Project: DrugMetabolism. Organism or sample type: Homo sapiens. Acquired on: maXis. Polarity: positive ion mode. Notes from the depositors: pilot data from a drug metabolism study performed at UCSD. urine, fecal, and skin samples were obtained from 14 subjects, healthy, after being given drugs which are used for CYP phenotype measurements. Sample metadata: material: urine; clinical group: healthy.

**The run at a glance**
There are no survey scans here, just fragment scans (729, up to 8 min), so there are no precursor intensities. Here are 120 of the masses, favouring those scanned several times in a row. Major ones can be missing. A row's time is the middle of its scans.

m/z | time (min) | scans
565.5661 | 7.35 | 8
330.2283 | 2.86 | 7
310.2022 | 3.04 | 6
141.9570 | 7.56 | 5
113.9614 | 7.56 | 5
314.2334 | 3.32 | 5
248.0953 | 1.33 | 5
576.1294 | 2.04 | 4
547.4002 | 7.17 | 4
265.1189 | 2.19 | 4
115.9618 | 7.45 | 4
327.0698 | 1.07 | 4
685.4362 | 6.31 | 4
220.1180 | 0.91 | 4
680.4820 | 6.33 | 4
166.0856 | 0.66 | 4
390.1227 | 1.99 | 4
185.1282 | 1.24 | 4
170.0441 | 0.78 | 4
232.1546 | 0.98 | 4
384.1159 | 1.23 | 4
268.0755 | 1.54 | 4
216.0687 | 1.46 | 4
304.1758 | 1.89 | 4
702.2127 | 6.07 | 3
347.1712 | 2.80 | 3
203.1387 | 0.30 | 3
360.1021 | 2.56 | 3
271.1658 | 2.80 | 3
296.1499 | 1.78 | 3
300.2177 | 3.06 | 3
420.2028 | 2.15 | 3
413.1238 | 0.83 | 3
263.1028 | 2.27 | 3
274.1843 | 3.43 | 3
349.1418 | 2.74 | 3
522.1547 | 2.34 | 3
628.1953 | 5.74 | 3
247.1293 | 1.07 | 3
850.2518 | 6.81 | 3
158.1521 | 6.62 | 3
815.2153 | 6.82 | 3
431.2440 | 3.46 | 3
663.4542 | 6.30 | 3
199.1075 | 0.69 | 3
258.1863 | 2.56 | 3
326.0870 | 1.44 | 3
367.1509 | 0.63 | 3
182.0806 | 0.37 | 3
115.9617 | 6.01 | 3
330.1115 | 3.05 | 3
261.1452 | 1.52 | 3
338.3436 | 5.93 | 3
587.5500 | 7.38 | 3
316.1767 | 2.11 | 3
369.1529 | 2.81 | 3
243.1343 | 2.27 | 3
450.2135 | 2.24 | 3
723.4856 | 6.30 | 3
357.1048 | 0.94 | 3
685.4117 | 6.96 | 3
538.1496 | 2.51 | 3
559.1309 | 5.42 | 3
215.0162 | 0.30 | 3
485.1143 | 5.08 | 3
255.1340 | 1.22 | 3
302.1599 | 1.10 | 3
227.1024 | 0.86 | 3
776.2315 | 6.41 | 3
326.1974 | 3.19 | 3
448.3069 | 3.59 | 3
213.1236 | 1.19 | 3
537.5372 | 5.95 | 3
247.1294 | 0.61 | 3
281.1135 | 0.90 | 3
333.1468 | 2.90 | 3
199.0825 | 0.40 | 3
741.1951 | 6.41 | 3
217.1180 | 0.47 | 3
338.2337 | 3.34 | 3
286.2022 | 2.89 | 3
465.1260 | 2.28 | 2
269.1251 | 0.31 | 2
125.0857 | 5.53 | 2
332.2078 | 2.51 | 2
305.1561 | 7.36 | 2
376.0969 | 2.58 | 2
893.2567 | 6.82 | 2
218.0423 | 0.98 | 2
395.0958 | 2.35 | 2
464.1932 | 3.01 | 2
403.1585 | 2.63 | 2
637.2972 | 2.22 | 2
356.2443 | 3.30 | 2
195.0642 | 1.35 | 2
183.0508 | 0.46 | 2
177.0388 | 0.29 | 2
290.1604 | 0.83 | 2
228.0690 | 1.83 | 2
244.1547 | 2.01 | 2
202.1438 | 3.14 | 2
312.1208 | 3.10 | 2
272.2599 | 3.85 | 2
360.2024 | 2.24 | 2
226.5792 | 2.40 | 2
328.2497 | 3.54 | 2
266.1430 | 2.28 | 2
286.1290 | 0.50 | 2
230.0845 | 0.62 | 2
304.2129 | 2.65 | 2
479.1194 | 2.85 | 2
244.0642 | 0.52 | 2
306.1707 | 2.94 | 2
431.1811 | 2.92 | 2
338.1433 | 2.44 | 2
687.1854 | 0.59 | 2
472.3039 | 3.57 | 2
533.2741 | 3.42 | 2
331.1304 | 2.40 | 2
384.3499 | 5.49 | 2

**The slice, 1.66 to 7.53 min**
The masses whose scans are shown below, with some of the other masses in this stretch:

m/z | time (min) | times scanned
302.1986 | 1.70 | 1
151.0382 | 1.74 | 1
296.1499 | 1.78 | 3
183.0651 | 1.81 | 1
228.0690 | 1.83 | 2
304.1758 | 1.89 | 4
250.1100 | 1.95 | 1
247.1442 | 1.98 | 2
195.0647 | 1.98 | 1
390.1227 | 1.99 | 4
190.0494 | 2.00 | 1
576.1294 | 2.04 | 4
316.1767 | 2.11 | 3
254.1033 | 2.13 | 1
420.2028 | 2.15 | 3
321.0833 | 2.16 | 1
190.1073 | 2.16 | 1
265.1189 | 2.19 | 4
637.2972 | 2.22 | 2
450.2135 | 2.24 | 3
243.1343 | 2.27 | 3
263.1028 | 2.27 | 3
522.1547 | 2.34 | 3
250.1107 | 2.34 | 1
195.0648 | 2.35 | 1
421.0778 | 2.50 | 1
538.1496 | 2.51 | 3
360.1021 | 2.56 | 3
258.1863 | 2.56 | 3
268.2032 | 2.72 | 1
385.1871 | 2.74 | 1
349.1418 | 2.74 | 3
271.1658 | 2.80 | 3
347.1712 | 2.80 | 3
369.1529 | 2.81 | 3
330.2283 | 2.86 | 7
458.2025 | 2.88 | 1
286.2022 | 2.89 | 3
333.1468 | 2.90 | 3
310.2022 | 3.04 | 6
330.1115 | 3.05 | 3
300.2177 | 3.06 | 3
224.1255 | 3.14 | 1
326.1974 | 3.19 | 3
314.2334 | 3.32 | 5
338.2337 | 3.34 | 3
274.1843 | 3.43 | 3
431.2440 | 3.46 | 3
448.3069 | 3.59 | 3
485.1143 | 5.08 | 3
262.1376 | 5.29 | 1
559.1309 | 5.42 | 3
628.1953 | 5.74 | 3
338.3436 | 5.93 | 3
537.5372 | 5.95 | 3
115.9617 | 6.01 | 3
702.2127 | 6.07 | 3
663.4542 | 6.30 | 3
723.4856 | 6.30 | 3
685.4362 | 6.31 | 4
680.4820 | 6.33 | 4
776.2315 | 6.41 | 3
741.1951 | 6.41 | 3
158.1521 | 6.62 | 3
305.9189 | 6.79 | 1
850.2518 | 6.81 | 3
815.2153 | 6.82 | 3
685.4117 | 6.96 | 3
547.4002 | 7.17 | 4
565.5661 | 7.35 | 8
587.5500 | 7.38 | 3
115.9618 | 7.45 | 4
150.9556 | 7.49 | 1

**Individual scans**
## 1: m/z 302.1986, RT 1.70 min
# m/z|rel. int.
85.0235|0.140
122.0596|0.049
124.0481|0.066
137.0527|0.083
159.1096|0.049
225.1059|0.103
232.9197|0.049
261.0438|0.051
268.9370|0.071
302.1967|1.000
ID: Tentative composition C15H28NO5+. This scan alone may not settle the call.

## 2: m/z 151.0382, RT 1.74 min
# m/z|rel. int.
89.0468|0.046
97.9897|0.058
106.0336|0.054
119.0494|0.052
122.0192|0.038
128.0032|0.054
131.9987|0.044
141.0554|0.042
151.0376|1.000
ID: Tentative composition C8H7O3+. May be an in-source fragment.

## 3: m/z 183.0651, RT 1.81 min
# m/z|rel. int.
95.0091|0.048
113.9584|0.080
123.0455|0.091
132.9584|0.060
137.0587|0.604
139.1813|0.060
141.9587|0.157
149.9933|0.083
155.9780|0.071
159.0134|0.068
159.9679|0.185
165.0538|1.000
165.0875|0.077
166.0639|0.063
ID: Likely formula C9H10O4 ([M+H]+, ion C9H11O4+). This scan alone may not settle the call.
Assigned peaks:
  137.0587 = C8H9O2+ (loss of CH2O2)
  165.0538 = C9H9O3+ (loss of H2O)

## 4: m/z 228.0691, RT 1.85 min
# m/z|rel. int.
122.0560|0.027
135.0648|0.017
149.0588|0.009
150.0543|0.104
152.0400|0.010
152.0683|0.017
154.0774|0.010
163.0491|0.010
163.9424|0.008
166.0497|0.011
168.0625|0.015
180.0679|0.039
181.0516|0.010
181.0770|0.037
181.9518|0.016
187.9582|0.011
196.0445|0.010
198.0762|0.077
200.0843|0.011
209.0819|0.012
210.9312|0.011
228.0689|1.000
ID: Tentative composition C10H14NO3S+.

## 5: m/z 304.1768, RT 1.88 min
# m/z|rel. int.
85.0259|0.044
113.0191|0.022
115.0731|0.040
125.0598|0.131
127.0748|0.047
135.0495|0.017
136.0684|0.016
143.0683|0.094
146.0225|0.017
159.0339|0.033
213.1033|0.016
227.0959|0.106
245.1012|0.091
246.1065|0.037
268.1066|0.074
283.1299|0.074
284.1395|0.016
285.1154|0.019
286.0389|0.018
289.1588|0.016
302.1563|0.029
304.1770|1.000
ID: Neutral losses: C3H9N to 245.1012. By mass alone: 125.0598 C7H9O2+.

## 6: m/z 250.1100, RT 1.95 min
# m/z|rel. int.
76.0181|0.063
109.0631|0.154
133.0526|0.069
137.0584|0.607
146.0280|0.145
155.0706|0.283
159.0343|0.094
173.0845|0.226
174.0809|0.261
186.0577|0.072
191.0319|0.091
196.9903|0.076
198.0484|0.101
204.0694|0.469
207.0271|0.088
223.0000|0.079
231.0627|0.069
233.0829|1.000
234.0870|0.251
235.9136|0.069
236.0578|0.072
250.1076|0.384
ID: Neutral losses: NH3 to 233.0829.

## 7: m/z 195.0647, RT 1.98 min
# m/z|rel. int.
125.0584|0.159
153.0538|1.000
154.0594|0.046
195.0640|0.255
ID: Tentatively Vanillin acetate, COc1cc(C=O)ccc1OC(C)=O or a related isomer (C10H10O4, [M+H]+).
Ranked candidates for C10H10O4 [M+H]+:
  Vanillin acetate, COc1cc(C=O)ccc1OC(C)=O (0.22)
  other (0.78)
Assigned peaks:
  125.0584 = C7H9O2+ (loss of C3H2O2)
  153.0538 = C8H9O3+ (loss of C2H2O)
  195.0640 = C10H11O4+ precursor

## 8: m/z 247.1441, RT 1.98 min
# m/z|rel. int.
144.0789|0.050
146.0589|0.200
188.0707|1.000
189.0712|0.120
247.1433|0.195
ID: Tentative composition C14H19N2O2+. This scan alone may not settle the call.
Assigned peaks:
  146.0589 = C9H8NO+
  188.0707 = C11H10NO2+ (loss of C3H9N)
  247.1433 = C14H19N2O2+ precursor

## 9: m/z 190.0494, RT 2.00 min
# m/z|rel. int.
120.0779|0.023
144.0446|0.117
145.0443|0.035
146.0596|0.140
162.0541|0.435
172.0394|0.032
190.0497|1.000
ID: [M+H]+ of C10H7NO3, probably Kynurenic acid, O=C(O)c1cc(=O)c2ccccc2[nH]1.
Ranked candidates for C10H7NO3 [M+H]+:
  Kynurenic acid, O=C(O)c1cc(=O)c2ccccc2[nH]1 (0.76)
  8-hydroxy-2-quinolinecarboxylic acid, O=C(O)c1ccc2cccc(O)c2n1 (0.05)
  other (0.19)
Assigned peaks:
  144.0446 = C9H6NO+ (loss of CH2O2)
  146.0596 = C9H8NO+ (loss of CO2)
  162.0541 = C9H8NO2+ (loss of CO)
  172.0394 = C10H6NO2+ (loss of H2O)
  190.0497 = C10H8NO3+ precursor

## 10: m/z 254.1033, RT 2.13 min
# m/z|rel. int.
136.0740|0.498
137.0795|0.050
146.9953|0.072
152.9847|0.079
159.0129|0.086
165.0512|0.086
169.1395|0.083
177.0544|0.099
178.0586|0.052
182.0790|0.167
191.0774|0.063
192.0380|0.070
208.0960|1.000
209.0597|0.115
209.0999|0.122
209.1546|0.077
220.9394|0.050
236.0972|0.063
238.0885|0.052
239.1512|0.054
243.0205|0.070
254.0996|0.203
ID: Likely formula C12H15NO5 ([M+H]+, ion C12H16NO5+). Likely class: Carboxylic acids and derivatives.
Ranked candidates for C12H15NO5 [M+H]+:
  N-Lactoyl-tyrosine (N-Lac-Tyr), CC(O)C(=O)NC(Cc1ccc(O)cc1)C(=O)O (0.21)
  3-hydroxypropionyl tyrosine, O=C(CCO)NC(Cc1ccc(O)cc1)C(=O)O (0.03)
  other (0.76)
Assigned peaks:
  136.0740 = C8H10NO+
  177.0544 = C10H9O3+ (loss of C2H7NO2)
  208.0960 = C11H14NO3+ (loss of CH2O2)
  254.0996 = C12H16NO5+ precursor

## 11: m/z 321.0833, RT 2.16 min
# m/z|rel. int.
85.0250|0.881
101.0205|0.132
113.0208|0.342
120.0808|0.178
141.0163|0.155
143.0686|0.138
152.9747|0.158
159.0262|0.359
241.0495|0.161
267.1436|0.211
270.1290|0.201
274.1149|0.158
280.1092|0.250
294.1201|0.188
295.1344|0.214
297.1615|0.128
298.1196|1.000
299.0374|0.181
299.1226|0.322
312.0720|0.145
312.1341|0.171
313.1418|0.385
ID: By mass alone: 120.0808 C8H10N+. Possible markers: 120.0808 (phenylalanine immonium).

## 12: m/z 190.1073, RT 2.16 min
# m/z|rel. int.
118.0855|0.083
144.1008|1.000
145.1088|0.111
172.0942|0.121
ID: Composition C8H16NO4+; not identified further.
Assigned peaks:
  118.0855 = C5H12NO2+ (loss of C3H4O2)
  144.1008 = C7H14NO2+ (loss of CH2O2)

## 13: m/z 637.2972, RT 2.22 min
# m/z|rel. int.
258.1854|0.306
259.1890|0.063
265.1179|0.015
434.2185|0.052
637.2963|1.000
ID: Likely formula C31H44N2O12 ([M+H]+, ion C31H45N2O12+). Likely class: Morphinans.
Assigned peaks:
  258.1854 = C17H24NO+
  265.1179 = C13H17N2O4+
  434.2185 = C16H36NO12+
  637.2963 = C31H45N2O12+ precursor

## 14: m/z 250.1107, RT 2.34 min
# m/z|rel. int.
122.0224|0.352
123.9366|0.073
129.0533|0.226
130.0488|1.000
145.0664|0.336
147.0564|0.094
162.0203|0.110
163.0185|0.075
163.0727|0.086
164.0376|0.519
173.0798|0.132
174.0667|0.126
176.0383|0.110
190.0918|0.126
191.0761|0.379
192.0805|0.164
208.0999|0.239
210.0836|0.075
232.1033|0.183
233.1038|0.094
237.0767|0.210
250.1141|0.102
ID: Likely formula C10H19NO4S ([M+H]+, ion C10H20NO4S+).
Ranked candidates for C10H19NO4S [M+H]+:
  N-acetylfelinine*, CC(=O)NC(CSC(C)(C)CCO)C(=O)O (0.22)
  2-acetamido-3-(5-hydroxypentylsulfanyl)propanoic acid, CC(=O)NC(CSCCCCCO)C(=O)O (in silico) (0.05)
  other (0.73)
Assigned peaks:
  122.0224 = C6H4NO2+
  129.0533 = C6H9O3+
  130.0488 = C5H8NO3+
  162.0203 = C5H8NO3S+ (loss of C5H12O)
  164.0376 = C5H10NO3S+ (loss of C5H10O)
  173.0798 = C8H13O4+ (loss of C2H7NS)
  208.0999 = C8H18NO3S+ (loss of C2H2O)

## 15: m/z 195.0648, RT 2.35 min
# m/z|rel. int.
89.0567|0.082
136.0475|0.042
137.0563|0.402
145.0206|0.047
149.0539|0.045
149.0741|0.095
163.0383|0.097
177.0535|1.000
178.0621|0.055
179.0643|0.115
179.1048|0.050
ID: Likely formula C10H10O4 ([M+H]+, ion C10H11O4+).
Assigned peaks:
  163.0383 = C9H7O3+ (loss of CH4O)
  177.0535 = C10H9O3+ (loss of H2O)

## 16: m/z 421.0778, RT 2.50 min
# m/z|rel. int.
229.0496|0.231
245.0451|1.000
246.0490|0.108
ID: Tentative composition C19H17O11+.

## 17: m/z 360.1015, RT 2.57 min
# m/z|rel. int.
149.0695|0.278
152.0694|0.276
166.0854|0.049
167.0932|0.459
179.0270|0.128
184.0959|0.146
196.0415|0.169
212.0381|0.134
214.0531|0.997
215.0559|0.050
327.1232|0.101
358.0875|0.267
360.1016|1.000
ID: Likely formula C17H17N3O4S ([M+H]+, ion C17H18N3O4S+).
Assigned peaks:
  149.0695 = C8H9N2O+
  152.0694 = C8H10NO2+
  166.0854 = C9H12NO2+
  167.0932 = C9H13NO2+•
  179.0270 = C8H7N2OS+
  184.0959 = C9H14NO3+
  196.0415 = C9H10NO2S+
  212.0381 = C12H8N2S+•
  214.0531 = C9H12NO3S+
  360.1016 = C17H18N3O4S+ precursor

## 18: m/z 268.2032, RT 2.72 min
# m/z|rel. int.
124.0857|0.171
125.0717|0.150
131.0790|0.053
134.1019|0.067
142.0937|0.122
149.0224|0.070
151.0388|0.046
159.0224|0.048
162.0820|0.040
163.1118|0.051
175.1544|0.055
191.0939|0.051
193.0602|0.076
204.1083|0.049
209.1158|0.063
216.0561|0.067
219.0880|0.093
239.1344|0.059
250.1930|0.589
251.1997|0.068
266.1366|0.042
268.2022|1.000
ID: By mass alone: 163.1118 C11H15O+. Candidate ion formulas, none certain: C12H31NO3P+, score 0.64.

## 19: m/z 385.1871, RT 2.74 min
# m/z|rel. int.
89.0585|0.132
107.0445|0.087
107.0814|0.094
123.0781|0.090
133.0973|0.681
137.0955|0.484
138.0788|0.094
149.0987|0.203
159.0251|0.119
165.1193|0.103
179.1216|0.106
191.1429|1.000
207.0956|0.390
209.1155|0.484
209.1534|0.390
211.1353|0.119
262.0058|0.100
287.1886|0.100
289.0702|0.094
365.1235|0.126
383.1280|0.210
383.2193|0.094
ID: Likely formula C19H28O8 ([M+H]+, ion C19H29O8+).
Assigned peaks:
  89.0585 = C4H9O2+
  137.0955 = C9H13O+
  191.1429 = C13H19O+
  209.1155 = C12H17O3+
  209.1534 = C13H21O2+

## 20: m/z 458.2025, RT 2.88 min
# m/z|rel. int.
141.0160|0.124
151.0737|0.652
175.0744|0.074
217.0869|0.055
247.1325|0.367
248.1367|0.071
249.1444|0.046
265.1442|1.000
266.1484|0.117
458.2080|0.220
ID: Composition C21H32NO10+; not identified further. Likely class: Organooxygen compounds.
Assigned peaks:
  151.0737 = C9H11O2+
  175.0744 = C11H11O2+
  247.1325 = C15H19O3+
  265.1442 = C18H19NO+•

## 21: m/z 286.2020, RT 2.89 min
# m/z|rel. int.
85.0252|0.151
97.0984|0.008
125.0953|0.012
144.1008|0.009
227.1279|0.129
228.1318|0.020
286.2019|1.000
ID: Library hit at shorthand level: CAR 8:1 | C15H27NO4 | [M+H]+. Double-bond position and branching are not determined.
Assigned peaks:
  125.0953 = C8H13O+
  144.1008 = C7H14NO2+
  227.1279 = C12H19O4+ (loss of C3H9N)
  286.2019 = C15H28NO4+ precursor

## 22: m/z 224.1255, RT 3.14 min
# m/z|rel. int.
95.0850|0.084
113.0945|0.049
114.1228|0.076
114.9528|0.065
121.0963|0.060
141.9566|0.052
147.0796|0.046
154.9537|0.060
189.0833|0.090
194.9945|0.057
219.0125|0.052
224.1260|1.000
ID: Composition C10H19NNaO3+; not identified further. Another ion of the same compound would help confirm this.

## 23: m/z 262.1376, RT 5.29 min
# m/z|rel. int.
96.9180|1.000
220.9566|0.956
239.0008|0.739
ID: Tentative composition C14H20N3S+.

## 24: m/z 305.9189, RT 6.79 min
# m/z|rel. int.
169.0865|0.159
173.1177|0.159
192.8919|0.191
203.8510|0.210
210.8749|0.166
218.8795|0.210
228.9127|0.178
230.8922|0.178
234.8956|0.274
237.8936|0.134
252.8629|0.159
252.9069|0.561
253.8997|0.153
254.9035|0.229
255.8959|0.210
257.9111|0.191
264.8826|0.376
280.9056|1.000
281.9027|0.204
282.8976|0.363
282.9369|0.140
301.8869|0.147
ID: Likely inorganic or metal-containing ion.

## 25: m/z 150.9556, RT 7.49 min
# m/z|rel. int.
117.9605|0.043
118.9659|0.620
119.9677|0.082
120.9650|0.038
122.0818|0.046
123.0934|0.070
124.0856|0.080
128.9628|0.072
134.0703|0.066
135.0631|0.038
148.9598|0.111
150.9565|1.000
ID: Likely inorganic or metal-containing ion.

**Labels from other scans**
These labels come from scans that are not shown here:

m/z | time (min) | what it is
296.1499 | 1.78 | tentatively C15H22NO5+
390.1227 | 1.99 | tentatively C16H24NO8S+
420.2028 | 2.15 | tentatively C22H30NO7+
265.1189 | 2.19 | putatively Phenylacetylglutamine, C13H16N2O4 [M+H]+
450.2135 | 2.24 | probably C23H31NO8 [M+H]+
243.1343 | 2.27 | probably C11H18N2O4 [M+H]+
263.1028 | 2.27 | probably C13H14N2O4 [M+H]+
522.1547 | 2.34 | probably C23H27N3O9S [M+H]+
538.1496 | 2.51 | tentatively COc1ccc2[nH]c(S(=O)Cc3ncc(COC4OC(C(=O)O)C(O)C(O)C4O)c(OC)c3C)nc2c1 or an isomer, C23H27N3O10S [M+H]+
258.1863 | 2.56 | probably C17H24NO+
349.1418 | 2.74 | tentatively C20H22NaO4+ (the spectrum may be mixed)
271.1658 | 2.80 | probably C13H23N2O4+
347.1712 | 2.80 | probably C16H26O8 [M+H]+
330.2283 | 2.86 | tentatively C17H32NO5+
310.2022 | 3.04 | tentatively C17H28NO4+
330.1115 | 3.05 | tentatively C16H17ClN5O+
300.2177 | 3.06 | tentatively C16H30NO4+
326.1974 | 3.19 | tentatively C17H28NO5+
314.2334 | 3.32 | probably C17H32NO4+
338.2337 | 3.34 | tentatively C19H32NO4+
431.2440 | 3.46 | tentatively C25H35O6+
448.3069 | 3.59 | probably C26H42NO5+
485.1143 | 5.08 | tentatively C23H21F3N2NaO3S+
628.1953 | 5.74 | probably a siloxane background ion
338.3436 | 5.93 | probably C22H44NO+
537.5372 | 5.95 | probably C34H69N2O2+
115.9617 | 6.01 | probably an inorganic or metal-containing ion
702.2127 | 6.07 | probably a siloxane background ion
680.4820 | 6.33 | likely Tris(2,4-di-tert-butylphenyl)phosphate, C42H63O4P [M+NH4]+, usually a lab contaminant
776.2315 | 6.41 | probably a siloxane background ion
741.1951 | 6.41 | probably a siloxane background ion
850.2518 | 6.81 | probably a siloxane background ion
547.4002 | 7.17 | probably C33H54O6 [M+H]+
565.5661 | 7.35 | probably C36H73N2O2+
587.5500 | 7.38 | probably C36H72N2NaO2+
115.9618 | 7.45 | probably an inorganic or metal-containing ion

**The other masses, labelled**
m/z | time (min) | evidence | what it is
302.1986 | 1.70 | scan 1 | tentatively C15H28NO5+
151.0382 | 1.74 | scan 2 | tentatively C8H7O3+
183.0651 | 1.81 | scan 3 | probably C9H10O4 [M+H]+
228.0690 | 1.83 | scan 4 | tentatively C10H14NO3S+
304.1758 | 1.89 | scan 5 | not assigned
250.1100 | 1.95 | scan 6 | not assigned
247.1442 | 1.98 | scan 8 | tentatively C14H19N2O2+
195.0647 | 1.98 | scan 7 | tentatively Vanillin acetate or an isomer, C10H10O4 [M+H]+
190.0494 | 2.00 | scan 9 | likely Kynurenic acid, C10H7NO3 [M+H]+
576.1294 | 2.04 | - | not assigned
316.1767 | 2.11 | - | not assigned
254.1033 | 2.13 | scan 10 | probably C12H15NO5 [M+H]+
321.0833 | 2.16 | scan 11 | not assigned
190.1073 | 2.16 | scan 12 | C8H16NO4+
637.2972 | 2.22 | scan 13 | probably C31H44N2O12 [M+H]+
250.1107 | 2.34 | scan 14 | probably C10H19NO4S [M+H]+
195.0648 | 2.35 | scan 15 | probably C10H10O4 [M+H]+
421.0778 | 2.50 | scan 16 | tentatively C19H17O11+
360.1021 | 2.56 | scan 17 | probably C17H17N3O4S [M+H]+
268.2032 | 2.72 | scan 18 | not assigned
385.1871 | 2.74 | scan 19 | probably C19H28O8 [M+H]+
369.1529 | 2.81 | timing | probably [M+Na]+ of the molecule that gives 347.1712 (C16H26O8)
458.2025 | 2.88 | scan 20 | C21H32NO10+
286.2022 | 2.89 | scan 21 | putatively CAR 8:1, C15H27NO4 [M+H]+
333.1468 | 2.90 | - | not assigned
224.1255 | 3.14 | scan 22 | probably C10H19NNaO3+
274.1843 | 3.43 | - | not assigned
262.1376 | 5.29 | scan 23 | tentatively C14H20N3S+
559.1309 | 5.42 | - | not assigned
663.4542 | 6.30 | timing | probably [M+H]+ of the molecule that gives 680.4820 (likely Tris(2,4-di-tert-butylphenyl)phosphate), usually a lab contaminant
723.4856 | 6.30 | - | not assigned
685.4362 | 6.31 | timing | probably [M+Na]+ of the molecule that gives 680.4820 (likely Tris(2,4-di-tert-butylphenyl)phosphate), usually a lab contaminant
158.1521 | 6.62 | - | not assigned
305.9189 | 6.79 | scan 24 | probably an inorganic or metal-containing ion
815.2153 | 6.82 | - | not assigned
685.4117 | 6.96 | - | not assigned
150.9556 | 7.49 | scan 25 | probably an inorganic or metal-containing ion

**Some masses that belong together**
- At 2.80 min, 2 masses probably come from one molecule, C16H26O8: 347.1712 [M+H]+ and 369.1529 [M+Na]+.
- At 6.33 min, 3 masses probably come from one molecule, likely Tris(2,4-di-tert-butylphenyl)phosphate (C42H63O4P), usually a lab contaminant: 680.4820 [M+NH4]+, 663.4542 [M+H]+ and 685.4362 [M+Na]+.